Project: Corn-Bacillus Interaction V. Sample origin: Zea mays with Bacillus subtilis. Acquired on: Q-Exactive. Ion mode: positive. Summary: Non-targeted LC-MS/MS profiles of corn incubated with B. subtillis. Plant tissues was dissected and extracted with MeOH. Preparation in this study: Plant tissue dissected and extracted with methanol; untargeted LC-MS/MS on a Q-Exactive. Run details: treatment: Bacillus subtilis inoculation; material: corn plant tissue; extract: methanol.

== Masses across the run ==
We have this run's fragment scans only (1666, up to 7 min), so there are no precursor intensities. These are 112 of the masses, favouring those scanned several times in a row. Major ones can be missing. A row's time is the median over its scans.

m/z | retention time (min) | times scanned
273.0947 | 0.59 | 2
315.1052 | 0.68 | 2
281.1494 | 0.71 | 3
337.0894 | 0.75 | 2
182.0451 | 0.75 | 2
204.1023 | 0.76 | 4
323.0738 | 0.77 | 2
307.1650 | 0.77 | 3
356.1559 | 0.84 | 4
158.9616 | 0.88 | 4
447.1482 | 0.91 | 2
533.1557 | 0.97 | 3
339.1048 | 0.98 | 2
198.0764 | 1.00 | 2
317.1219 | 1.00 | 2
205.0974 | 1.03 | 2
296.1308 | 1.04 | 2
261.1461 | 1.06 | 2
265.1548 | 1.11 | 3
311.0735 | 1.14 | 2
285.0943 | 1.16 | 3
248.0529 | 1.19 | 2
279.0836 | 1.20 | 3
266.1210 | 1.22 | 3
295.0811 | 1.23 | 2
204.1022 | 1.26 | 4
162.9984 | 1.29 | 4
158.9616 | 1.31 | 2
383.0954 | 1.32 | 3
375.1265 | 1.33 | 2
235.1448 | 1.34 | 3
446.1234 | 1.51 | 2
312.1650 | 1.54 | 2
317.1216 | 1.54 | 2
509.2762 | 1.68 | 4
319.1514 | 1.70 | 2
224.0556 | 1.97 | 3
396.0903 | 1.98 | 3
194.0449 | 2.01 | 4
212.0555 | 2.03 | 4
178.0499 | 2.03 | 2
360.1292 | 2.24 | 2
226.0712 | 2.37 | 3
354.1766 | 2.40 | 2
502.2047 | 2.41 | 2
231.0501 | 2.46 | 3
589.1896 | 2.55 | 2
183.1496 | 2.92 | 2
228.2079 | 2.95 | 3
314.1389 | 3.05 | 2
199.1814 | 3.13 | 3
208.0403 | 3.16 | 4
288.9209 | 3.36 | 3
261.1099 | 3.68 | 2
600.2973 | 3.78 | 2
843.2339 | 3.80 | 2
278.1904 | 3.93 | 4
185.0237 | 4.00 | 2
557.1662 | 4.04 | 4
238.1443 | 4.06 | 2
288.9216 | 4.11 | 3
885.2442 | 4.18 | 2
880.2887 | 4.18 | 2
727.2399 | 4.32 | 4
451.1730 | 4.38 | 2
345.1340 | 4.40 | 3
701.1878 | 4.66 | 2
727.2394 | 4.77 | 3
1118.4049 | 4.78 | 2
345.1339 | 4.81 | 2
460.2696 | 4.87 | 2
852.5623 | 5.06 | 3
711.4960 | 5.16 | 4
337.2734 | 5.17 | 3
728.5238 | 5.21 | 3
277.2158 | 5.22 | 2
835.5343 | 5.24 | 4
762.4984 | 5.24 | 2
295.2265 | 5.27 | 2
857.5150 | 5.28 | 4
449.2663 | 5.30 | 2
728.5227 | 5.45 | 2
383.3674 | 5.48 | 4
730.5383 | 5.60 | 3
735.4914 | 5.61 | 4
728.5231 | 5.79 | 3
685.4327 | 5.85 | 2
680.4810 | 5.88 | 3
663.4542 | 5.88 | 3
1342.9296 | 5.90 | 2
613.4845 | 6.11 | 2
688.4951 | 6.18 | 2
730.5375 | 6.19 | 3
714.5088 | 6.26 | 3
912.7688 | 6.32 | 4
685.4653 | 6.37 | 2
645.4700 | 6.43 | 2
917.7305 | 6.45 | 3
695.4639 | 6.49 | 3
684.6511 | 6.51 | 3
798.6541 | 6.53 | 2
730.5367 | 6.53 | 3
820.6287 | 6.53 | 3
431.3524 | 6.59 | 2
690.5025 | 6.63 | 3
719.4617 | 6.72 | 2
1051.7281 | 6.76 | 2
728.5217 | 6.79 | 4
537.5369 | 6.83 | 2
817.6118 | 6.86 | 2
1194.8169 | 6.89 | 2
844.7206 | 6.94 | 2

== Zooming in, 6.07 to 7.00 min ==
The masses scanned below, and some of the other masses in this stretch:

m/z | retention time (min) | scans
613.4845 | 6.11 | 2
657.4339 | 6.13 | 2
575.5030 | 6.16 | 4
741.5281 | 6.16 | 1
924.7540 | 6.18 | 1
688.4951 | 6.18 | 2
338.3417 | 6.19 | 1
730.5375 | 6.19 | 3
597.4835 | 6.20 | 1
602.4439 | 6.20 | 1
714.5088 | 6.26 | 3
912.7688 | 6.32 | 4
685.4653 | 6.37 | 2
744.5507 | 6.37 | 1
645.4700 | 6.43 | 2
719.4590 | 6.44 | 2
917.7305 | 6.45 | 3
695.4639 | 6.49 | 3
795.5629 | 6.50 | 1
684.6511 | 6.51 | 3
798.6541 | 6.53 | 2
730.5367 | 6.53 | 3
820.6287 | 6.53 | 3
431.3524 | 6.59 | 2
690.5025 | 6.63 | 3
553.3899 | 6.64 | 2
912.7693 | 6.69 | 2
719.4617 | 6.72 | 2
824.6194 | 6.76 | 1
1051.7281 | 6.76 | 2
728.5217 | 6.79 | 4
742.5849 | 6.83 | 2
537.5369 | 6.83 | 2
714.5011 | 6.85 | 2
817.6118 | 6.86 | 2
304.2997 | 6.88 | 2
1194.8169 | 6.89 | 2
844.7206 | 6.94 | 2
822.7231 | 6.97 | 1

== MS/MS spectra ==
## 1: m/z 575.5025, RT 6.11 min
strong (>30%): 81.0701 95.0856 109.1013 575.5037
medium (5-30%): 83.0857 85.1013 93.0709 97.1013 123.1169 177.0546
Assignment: Tentative formulas, best first: C37H67O4+ 0.79. Under C37H67O4+: peaks explained: 177.0546 C10H9O3+, 123.1169 C9H15+, 109.1013 C8H13+, 97.1013 C7H13+, 95.0856 C7H11+, 93.0709 C7H9+, 85.1013 C6H13+, 83.0857 C6H11+, 81.0701 C6H9+. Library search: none.

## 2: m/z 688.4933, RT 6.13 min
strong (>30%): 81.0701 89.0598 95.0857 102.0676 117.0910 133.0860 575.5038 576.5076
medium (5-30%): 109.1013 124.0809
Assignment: Tentative composition C37H71NO8P+. This scan alone may not settle the call. Confidence 0.88.
Peaks:
  81.0701 C6H9+
  95.0857 C7H11+
  109.1013 C8H13+
  117.0910 C6H13O2+

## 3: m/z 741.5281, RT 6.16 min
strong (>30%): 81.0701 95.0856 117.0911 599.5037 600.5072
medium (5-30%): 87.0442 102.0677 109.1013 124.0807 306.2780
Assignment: Composition C41H75NO8P+; not identified further. Confidence 0.97. Likely class: Glycerophospholipids. The selected precursor is its M+1 isotope peak.

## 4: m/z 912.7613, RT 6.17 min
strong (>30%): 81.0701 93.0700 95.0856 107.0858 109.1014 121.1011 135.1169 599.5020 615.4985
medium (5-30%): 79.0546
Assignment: Tentative composition C57H102NO7+.
Peaks:
  79.0546 C6H7+
  81.0701 C6H9+
  93.0700 C7H9+
  95.0856 C7H11+
  107.0858 C8H11+
  109.1014 C8H13+
  121.1011 C9H13+
  135.1169 C10H15+
  599.5020 C39H67O4+
  615.4985 C39H67O5+

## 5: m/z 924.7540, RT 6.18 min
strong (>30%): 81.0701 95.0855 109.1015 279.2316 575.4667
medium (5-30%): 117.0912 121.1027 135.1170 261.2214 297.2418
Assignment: By mass alone: 135.1170 C10H15+, 117.0912 C6H13O2+, 109.1015 C8H13+, 95.0855 C7H11+, 81.0701 C6H9+. No formula scored well. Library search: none.

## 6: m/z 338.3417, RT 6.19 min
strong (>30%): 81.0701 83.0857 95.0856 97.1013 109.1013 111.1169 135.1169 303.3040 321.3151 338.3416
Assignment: C22H44NO+; most likely C22H43NO as [M+H]+. No structure assigned. Confidence 0.98.
Peaks:
  81.0701 C6H9+
  83.0857 C6H11+
  95.0856 C7H11+
  97.1013 C7H13+
  109.1013 C8H13+
  111.1169 C8H15+
  135.1169 C10H15+
  303.3040 C22H39+
  321.3151 C22H41O+
  338.3416 C22H44NO+ precursor

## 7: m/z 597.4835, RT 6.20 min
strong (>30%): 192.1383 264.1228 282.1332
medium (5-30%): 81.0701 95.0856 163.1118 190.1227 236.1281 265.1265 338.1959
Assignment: By mass alone: 163.1118 C11H15O+, 95.0856 C7H11+, 81.0701 C6H9+. No formula scored well. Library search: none.

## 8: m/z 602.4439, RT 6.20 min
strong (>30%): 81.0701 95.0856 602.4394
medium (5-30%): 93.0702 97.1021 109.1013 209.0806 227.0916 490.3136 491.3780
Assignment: By mass alone: 109.1013 C8H13+, 95.0856 C7H11+, 93.0702 C7H9+, 81.0701 C6H9+. No formula scored well. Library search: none.

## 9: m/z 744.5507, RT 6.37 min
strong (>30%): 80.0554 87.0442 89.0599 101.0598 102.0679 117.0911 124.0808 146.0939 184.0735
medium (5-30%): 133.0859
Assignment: The ion is best explained as C41H79NO8P+.
Peaks:
  87.0442 C4H7O2+
  101.0598 C5H9O2+
  117.0911 C6H13O2+
  184.0735 C5H15NO4P+

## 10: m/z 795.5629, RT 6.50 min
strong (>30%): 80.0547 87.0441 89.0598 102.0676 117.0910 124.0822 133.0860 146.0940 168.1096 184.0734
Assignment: By mass alone: 133.0860 C6H13O3+, 117.0910 C6H13O2+, 89.0598 C4H9O2+, 87.0441 C4H7O2+. No formula scored well. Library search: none.

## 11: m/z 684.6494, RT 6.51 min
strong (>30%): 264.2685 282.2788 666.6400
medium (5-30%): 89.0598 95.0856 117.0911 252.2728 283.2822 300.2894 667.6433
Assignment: Composition C42H86NO5+; not identified further. Confidence 1.00.
Peaks:
  95.0856 C7H11+
  117.0911 C6H13O2+
  264.2685 C18H34N+
  282.2788 C18H36NO+
  300.2894 C18H38NO2+
  666.6400 C42H84NO4+

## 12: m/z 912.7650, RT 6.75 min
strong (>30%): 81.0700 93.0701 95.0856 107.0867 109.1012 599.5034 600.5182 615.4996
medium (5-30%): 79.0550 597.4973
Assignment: Composition C57H102NO7+; not identified further. Confidence 0.92.
Peaks:
  79.0550 C6H7+
  81.0700 C6H9+
  93.0701 C7H9+
  95.0856 C7H11+
  109.1012 C8H13+
  599.5034 C39H67O4+
  600.5182 C35H70NO6+
  615.4996 C39H67O5+

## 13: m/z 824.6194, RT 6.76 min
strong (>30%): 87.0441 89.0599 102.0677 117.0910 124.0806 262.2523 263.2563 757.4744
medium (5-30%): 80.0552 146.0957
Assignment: By mass alone: 146.0957 C10H12N+, 117.0910 C6H13O2+, 89.0599 C4H9O2+, 87.0441 C4H7O2+. No formula scored well. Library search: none.

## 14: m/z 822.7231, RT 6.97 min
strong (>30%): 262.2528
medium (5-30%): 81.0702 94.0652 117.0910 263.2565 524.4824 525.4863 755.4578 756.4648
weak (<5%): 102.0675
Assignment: By mass alone: 117.0910 C6H13O2+, 94.0652 C6H8N+, 81.0702 C6H9+. No formula scored well. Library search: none.

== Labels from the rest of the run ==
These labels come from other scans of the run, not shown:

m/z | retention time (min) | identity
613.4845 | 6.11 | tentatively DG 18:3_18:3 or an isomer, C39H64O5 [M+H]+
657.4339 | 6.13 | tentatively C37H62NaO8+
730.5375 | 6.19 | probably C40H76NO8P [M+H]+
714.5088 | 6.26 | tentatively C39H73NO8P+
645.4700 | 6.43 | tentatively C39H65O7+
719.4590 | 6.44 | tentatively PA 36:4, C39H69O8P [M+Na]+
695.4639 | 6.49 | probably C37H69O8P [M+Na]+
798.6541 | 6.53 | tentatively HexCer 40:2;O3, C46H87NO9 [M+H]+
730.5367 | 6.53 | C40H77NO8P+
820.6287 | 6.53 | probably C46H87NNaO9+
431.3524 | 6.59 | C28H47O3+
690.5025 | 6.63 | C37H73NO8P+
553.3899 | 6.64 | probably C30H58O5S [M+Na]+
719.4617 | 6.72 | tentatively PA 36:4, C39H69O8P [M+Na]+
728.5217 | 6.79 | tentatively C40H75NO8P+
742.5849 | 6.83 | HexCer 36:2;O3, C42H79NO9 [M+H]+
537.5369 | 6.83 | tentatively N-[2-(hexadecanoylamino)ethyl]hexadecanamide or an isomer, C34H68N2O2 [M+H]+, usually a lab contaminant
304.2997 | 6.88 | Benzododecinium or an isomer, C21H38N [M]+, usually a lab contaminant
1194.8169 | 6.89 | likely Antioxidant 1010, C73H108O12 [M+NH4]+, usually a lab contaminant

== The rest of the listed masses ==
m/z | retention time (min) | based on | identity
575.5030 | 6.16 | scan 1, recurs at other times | unassigned (perhaps background, or a peak's tail)
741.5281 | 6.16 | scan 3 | perhaps an isotope peak of C41H75NO8P+
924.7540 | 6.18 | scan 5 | unassigned
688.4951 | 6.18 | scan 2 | tentatively C37H71NO8P+
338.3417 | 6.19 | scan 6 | probably C22H43NO [M+H]+
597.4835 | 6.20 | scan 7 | unassigned
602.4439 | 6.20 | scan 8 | unassigned
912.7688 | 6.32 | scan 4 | tentatively C57H102NO7+
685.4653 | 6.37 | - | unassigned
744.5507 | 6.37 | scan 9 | C41H79NO8P+
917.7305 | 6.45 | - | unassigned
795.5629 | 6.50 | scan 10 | unassigned
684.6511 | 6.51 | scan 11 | C42H86NO5+
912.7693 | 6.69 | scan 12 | C57H102NO7+
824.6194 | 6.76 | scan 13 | unassigned
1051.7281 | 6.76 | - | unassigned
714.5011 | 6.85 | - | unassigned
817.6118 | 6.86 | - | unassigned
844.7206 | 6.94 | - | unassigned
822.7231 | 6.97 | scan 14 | unassigned